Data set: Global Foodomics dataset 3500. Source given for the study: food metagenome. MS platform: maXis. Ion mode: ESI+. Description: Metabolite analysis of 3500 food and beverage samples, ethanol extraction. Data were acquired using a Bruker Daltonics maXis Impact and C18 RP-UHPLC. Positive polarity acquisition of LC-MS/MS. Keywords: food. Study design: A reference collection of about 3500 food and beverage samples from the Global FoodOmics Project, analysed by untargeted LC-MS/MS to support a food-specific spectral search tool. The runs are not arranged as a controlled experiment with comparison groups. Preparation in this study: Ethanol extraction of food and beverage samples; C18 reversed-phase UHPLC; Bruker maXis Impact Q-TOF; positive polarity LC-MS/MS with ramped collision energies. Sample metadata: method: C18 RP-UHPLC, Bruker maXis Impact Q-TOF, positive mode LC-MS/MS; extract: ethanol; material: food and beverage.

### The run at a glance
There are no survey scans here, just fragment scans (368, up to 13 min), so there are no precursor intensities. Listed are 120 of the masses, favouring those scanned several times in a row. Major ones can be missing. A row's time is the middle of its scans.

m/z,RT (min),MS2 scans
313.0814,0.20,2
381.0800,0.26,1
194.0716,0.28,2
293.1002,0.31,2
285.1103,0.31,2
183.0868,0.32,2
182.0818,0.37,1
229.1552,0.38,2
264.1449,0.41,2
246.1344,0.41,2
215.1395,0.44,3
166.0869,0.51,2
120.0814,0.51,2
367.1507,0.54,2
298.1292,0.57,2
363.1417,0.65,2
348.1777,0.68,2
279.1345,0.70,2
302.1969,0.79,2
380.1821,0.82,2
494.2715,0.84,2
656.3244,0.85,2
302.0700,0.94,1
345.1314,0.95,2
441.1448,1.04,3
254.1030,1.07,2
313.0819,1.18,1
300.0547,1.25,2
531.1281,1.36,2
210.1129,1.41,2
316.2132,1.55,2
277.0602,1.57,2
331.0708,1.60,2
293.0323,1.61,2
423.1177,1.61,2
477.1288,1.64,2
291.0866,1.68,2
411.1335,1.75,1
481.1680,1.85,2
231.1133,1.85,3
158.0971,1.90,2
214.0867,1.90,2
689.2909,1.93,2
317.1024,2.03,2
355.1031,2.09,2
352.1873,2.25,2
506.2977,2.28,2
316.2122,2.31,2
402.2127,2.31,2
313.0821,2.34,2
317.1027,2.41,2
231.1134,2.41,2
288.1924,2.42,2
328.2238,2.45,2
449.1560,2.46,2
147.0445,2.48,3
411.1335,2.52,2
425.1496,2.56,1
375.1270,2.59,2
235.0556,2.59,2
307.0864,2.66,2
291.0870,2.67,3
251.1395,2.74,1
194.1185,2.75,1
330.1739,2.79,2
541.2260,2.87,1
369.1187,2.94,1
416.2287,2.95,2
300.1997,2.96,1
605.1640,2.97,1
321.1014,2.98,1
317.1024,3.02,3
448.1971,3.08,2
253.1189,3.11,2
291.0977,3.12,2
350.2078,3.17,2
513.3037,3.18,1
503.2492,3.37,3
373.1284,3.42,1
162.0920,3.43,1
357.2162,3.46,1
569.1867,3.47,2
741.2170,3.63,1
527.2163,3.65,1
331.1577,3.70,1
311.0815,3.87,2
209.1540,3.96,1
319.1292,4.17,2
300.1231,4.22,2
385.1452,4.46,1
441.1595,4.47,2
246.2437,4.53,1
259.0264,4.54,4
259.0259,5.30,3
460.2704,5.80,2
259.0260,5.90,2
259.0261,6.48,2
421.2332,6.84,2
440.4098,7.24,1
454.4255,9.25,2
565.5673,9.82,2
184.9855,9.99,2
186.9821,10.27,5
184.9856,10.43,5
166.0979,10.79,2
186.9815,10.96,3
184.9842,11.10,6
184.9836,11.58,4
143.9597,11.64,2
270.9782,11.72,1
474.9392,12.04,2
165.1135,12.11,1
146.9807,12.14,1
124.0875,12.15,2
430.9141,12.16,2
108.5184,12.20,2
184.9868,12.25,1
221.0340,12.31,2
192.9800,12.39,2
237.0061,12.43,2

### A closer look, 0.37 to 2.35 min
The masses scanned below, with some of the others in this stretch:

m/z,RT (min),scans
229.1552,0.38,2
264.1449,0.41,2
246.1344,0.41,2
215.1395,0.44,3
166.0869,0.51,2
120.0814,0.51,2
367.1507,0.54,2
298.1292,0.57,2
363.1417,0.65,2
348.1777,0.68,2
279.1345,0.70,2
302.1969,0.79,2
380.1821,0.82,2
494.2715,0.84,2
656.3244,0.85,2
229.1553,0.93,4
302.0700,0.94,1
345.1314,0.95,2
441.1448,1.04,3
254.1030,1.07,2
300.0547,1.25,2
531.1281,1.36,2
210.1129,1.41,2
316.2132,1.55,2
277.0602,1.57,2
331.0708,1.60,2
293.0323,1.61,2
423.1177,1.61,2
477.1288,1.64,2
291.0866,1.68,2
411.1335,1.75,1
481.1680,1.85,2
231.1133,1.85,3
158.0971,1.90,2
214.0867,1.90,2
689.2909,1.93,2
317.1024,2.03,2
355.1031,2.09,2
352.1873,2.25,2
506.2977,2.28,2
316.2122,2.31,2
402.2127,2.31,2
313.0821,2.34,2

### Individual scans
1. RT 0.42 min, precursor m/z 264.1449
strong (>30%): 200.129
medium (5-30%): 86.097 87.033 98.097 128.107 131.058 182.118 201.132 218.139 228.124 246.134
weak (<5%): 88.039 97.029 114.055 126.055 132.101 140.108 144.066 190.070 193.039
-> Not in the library, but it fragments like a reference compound (CC(C)(C)C(N)C(=O)OCC(=O)C(O)C(O)C(O)CO) offset by -30.0106 = -CH2O. That gives C11H21NO6 ([M+H]+). The link is tentative.
Peaks:
246.134 C11H20NO5+ (loss of H2O)
228.124 C11H18NO4+ (loss of 2 H2O)
218.139 C10H20NO4+ (loss of CH2O2)
200.129 C10H18NO3+ (loss of CH2O2 + H2O)
182.118 C10H16NO2+
140.108 C8H14NO+
132.101 C6H14NO2+
128.107 C7H14NO+
126.055 C6H8NO2+
98.097 C6H12N+
97.029 C5H5O2+
86.097 C5H12N+

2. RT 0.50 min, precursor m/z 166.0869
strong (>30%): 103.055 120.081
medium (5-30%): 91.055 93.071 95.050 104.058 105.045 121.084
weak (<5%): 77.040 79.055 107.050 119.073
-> Putatively Phenylalanine (C9H11NO2, [M+H]+): NC(Cc1ccccc1)C(=O)O. Class: Carboxylic acids and derivatives.
Peaks:
120.081 C8H10N+ phenylalanine immonium
103.055 C8H7+ (loss of CH5NO2)
95.050 C6H7O+ (loss of C3H5NO)
93.071 C7H9+ (piece *Cc1ccccc1)
91.055 C7H7+ benzyl/tropylium
79.055 C6H7+ (piece *c1ccccc1)

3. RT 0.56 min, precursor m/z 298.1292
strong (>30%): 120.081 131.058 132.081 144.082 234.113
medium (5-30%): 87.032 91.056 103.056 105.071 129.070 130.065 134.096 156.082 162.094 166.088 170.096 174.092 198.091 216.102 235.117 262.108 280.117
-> Likely formula C14H19NO6 ([M+H]+, ion C14H20NO6+). Class: Carboxylic acids and derivatives.
Chance of each structure for C14H19NO6 [M+H]+:
O=C(O)C(Cc1ccccc1)NCC1(O)OCC(O)C1O: 0.28
O=CC(NC(Cc1ccccc1)C(=O)O)C(O)C(O)CO (in silico): 0.05
O=C(O)C(Cc1ccccc1)N=CC(O)C(O)C(O)CO (in silico): 0.03
other: 0.64
Peaks:
262.108 C14H16NO4+ (loss of 2 H2O)
234.113 C13H16NO3+ (loss of CH2O2 + H2O)
216.102 C13H14NO2+
174.092 C11H12NO+
170.096 C12H12N+
166.088 C9H12NO2+
156.082 C11H10N+
144.082 C10H10N+
134.096 C9H12N+
132.081 C9H10N+
130.065 C9H8N+
129.070 C10H9+
120.081 C8H10N+
105.071 C8H9+
103.056 C8H7+

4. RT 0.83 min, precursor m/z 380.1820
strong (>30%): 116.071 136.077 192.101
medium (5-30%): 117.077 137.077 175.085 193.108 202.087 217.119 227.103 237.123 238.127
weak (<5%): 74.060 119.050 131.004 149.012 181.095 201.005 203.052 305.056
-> [M+H]+ of C18H25N3O6; a weak lead is Tyr-Thr-Pro, CC(O)C(NC(=O)C(N)Cc1ccc(O)cc1)C(=O)N1CCCC1C(=O)O or something close to it. Class: Carboxylic acids and derivatives.
Peaks:
237.123 C12H17N2O3+
227.103 C10H15N2O4+
217.119 C9H17N2O4+
202.087 C12H12NO2+
193.108 C8H17O5+
136.077 C8H10NO+
119.050 C8H7O+
116.071 C5H10NO2+

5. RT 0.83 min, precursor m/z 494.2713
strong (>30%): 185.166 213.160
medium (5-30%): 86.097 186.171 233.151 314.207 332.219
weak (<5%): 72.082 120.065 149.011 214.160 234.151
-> Likely formula C21H39N3O10 ([M+H]+, ion C21H40N3O10+).
Peaks:
332.219 C15H30N3O5+
314.207 C15H28N3O4+
233.151 C10H21N2O4+
214.160 C15H20N+
213.160 C11H21N2O2+
185.166 C10H21N2O+
86.097 C5H12N+

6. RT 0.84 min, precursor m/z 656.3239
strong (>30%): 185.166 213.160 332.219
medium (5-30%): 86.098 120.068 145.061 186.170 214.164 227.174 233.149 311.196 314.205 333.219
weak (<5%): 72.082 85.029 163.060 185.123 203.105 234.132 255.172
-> Mass differences fit C12H20O10 to 332.219. Low-mass fragments fit 145.061 C5H9N2O3+. No confident formula. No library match.

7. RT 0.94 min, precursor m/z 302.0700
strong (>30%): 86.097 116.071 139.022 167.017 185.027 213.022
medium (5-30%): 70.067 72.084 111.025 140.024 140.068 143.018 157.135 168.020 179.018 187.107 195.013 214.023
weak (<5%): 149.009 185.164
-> Ranked ion formulas (unconfirmed): C12H16NO6S+, score 0.54. The first would be C12H15NO6S as [M+H]+. Under C12H16NO6S+: assigned product ions: 213.022 C9H9O4S+, 195.013 C9H7O3S+, 185.027 C8H9O3S+, 179.018 C9H7O2S+, 167.017 C8H7O2S+, 139.022 C7H7OS+, 116.071 C5H10NO2+, 86.097 C5H12N+. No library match.

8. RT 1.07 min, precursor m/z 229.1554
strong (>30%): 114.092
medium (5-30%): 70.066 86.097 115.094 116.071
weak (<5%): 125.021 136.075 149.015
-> Likely formula C11H20N2O3 ([M+H]+, ion C11H21N2O3+).
Peaks:
116.071 C5H10NO2+
114.092 C6H12NO+
86.097 C5H12N+
70.066 C4H8N+

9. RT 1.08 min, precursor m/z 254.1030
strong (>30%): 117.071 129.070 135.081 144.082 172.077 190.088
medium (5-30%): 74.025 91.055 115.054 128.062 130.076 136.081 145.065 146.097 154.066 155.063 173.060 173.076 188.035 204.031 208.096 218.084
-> Composition C12H16NO5+; not identified further. May be an in-source fragment.
Peaks:
190.088 C11H12NO2+ (loss of CH2O2 + H2O)
188.035 C10H6NO3+
173.060 C11H9O2+
172.077 C11H10NO+
154.066 C11H8N+
146.097 C10H12N+
145.065 C10H9O+
144.082 C10H10N+
135.081 C9H11O+
129.070 C10H9+
117.071 C9H9+
115.054 C9H7+
91.055 C7H7+
74.025 C2H4NO2+

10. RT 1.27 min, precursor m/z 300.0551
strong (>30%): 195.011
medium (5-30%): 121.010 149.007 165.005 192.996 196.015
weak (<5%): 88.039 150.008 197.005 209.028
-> Composition C12H14NO6S+; not identified further.
Peaks:
195.011 C9H7O3S+
192.996 C9H5O3S+
121.010 C7H5S+

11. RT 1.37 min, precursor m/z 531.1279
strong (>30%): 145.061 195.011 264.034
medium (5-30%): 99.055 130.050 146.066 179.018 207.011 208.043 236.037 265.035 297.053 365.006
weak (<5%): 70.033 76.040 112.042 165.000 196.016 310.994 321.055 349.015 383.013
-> Low-mass fragments fit 145.061 C5H9N2O3+, 130.050 C5H8NO3+, 99.055 C4H7N2O+. No confident formula. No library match.

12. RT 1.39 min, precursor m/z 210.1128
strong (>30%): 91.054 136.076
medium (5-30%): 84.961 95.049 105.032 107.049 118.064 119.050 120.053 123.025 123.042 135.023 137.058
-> Tyrosine ethyl ester, CCOC(=O)C(N)Cc1ccc(O)cc1; C11H15NO3, [M+H]+. No standard was run. Class: Carboxylic acids and derivatives.
Chance of each structure for C11H15NO3 [M+H]+:
Tyrosine ethyl ester, CCOC(=O)C(N)Cc1ccc(O)cc1: 0.92
other: 0.08
Peaks:
136.076 C8H10NO+ tyrosine immonium
119.050 C8H7O+ (loss of C3H9NO2)
107.049 C7H7O+ hydroxybenzyl
95.049 C6H7O+ (piece *c1ccc(O)cc1)
91.054 C7H7+ benzyl/tropylium

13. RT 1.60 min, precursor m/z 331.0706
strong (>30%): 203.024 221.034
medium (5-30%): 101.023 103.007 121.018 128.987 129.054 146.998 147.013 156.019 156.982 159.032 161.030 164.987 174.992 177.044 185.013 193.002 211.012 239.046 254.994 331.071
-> Reads as metal adduct ion.

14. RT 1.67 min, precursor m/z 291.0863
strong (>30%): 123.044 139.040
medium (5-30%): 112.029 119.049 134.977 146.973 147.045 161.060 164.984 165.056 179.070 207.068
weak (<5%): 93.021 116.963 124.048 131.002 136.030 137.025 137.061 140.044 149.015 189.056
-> Formula C15H14O6, ion [M+H]+. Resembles epicatechin (Oc1cc(O)c2c(c1)OC(c1ccc(O)c(O)c1)C(O)C2) but not peak for peak; possibly an isomer. Alternative with the same formula: 3`,4,4`,5,7-Pentahydroxyflavan (Oc1cc(O)c2c(c1)OC(c1ccc(O)c(O)c1)CC2O). Class: Flavonoids.
Peaks:
189.056 C11H9O3+
179.070 C10H11O3+
165.056 C9H9O3+
161.060 C10H9O2+
147.045 C9H7O2+
139.040 C7H7O3+
137.025 C7H5O3+
123.044 C7H7O2+
119.049 C8H7O+

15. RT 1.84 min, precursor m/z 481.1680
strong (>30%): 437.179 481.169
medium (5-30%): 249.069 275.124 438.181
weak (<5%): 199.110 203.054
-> Likely formula C21H30O11 ([M+Na]+, ion C21H30NaO11+).
Peaks:
481.169 C21H30NaO11+ precursor
437.179 C20H30NaO9+ (loss of CO2)
203.054 C6H12NaO6+
199.110 C12H16NaO+

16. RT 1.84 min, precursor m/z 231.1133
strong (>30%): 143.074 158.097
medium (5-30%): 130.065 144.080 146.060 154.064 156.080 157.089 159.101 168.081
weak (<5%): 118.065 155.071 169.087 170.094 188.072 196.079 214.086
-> Tetrahydroharman-3-carboxylic acid, C13H14N2O2, [M+H]+, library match (level 2). SMILES CC1NC(C(=O)O)Cc2c1[nH]c1ccccc21 Regioisomers cannot be ruled out by MS2. Belongs to Harmala alkaloids.
Peaks:
214.086 C13H12NO2+ (loss of NH3)
188.072 C11H10NO2+ (loss of C2H5N)
168.081 C12H10N+ (loss of CH5NO2)
158.097 C11H12N+ (loss of C2H3NO2)
157.089 C11H11N+•
156.080 C11H10N+ (loss of C2H5NO2)
146.060 C9H8NO+ (loss of C4H7NO)
143.074 C10H9N+•
130.065 C9H8N+ indolylmethyl (quinolinium)
118.065 C8H8N+

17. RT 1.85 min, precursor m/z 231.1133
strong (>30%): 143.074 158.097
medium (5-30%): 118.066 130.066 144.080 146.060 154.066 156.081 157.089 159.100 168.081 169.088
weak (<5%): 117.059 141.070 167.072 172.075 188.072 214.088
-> Neutral formula C13H14N2O2 ([M+H]+); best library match Tetrahydroharman-3-carboxylic acid, SMILES CC1NC(C(=O)O)Cc2c1[nH]c1ccccc21. (Alkaloids and derivatives / Harmala alkaloids).
Peaks:
214.088 C13H12NO2+ (loss of NH3)
188.072 C11H10NO2+ (loss of C2H5N)
168.081 C12H10N+ (loss of CH5NO2)
158.097 C11H12N+ (loss of C2H3NO2)
157.089 C11H11N+•
156.081 C11H10N+ (loss of C2H5NO2)
154.066 C11H8N+ (loss of C2H7NO2)
146.060 C9H8NO+ (loss of C4H7NO)
143.074 C10H9N+•
130.066 C9H8N+ indolylmethyl (quinolinium)
118.066 C8H8N+

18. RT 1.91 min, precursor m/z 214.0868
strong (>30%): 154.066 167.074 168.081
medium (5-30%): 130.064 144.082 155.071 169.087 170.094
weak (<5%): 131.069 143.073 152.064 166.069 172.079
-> Comes out with scan 16, and together they fit one molecule, C13H14N2O2, as [M+H]+ there and [M+H-NH3]+ here. So this ion is probably C13H12NO2+.
Chance of each structure for C13H11NO2 [M+H]+:
5-(1H-indol-3-yl)penta-2,4-dienoic acid, O=C(O)C=CC=Cc1c[nH]c2ccccc12: 0.07
2-(3H-pyrrolo[1,2-a]indol-3-yl)acetic acid, O=C(O)CC1C=Cn2c1cc1ccccc12: 0.05
other: 0.88
Peaks:
168.081 C12H10N+ (loss of CH2O2)
167.074 C12H9N+•
154.066 C11H8N+ (loss of C2H4O2)
144.082 C10H10N+ (loss of C3H2O2)

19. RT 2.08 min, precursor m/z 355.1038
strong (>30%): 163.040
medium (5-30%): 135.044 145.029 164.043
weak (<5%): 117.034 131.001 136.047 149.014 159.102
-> Putatively Chlorogenic Acid (C16H18O9, [M+H]+): O=C(C=Cc1ccc(O)c(O)c1)OC1CC(O)(C(=O)O)CC(O)C1O Ambiguous: Cryptochlorogenic acid (O=C(C=Cc1ccc(O)c(O)c1)OC1C(O)CC(O)(C(=O)O)CC1O) fits too.
Peaks:
163.040 C9H7O3+
145.029 C9H5O2+
135.044 C8H7O2+
117.034 C8H5O+

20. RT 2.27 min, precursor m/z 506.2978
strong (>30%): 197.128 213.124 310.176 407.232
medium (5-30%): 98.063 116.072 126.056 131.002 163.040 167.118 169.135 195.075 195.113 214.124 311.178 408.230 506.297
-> Likely formula C25H39N5O6 ([M+H]+, ion C25H40N5O6+).
Chance of each structure for C25H39N5O6 [M+H]+:
CC(C)C(N)C(=O)N1CCCC1C(=O)N1CCCC1C(=O)N1CCCC1C(=O)N1CCCC1C(=O)O (in silico): 0.20
other: 0.80
Peaks:
506.297 C25H40N5O6+ precursor
408.230 C24H30N3O3+
407.232 C20H31N4O5+ (loss of C5H9NO)
310.176 C15H24N3O4+
214.124 C14H16NO+
213.124 C10H17N2O3+
197.128 C10H17N2O2+
195.113 C10H15N2O2+
169.135 C9H17N2O+
167.118 C9H15N2O+
163.040 C9H7O3+
126.056 C6H8NO2+
116.072 C5H10NO2+

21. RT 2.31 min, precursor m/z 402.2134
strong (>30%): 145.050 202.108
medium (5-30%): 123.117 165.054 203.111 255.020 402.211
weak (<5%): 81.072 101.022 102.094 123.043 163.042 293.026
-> Likely formula C19H31NO8 ([M+H]+, ion C19H32NO8+). Class: Carboxylic acids and derivatives.
Chance of each structure for C19H31NO8 [M+H]+:
CC1(C)CC(OC(=O)CCC(=O)O)CC(C)(C)N1CCOC(=O)CCC(=O)O (in silico): 0.22
other: 0.78
Peaks:
402.211 C19H32NO8+ precursor
202.108 C9H16NO4+
165.054 C9H9O3+
145.050 C6H9O4+
123.117 C9H15+

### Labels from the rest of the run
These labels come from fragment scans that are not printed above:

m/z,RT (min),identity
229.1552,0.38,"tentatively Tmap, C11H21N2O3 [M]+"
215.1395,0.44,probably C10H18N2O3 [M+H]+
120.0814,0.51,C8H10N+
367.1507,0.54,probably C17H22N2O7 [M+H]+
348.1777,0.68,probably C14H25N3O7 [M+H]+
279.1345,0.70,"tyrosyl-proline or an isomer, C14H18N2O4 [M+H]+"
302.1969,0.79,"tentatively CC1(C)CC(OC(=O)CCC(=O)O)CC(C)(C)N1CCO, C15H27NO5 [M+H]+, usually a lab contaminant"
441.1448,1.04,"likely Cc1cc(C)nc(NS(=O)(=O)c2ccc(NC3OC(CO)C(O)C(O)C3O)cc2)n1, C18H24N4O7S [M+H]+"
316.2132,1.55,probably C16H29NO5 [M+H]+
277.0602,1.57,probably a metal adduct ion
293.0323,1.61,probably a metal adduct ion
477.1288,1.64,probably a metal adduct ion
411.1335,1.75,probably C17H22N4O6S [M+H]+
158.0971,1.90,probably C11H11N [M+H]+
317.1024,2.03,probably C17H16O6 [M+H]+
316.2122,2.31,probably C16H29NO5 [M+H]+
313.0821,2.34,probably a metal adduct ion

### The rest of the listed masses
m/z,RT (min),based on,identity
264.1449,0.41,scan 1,probably C11H21NO6 [M+H]+
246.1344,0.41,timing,probably [M+H-H2O]+ of the molecule that gives 264.1449 (C11H21NO6)
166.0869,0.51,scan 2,"putatively Phenylalanine, C9H11NO2 [M+H]+"
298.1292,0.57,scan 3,probably C14H19NO6 [M+H]+
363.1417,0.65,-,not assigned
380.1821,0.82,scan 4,"tentatively Tyr-Thr-Pro or an isomer, C18H25N3O6 [M+H]+"
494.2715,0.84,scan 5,probably C21H39N3O10 [M+H]+
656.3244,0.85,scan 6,not assigned
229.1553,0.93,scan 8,probably C11H20N2O3 [M+H]+
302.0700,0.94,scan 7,not assigned
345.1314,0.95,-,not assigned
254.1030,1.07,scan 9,C12H16NO5+
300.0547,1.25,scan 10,C12H14NO6S+
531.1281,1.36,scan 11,not assigned
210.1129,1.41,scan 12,"Tyrosine ethyl ester, C11H15NO3 [M+H]+"
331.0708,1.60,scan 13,probably a metal adduct ion
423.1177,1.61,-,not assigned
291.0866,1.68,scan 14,"tentatively epicatechin or an isomer, C15H14O6 [M+H]+"
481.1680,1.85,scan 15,probably C21H30O11 [M+Na]+
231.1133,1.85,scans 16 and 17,"putatively Tetrahydroharman-3-carboxylic acid, C13H14N2O2 [M+H]+"
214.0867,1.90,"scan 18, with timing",probably [M+H-NH3]+ of the molecule that gives 231.1133 (putatively Tetrahydroharman-3-carboxylic acid)
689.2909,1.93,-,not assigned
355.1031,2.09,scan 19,"putatively Chlorogenic Acid or an isomer, C16H18O9 [M+H]+"
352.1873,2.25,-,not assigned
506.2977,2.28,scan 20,probably C25H39N5O6 [M+H]+
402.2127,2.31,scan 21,probably C19H31NO8 [M+H]+

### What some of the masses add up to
- At 0.41 min, 2 masses probably come from one molecule, C11H21NO6: 264.1449 [M+H]+ and 246.1344 [M+H-H2O]+.
- At 1.85 min, 2 masses probably come from one molecule, putatively Tetrahydroharman-3-carboxylic acid (C13H14N2O2): 231.1133 [M+H]+ and 214.0867 [M+H-NH3]+.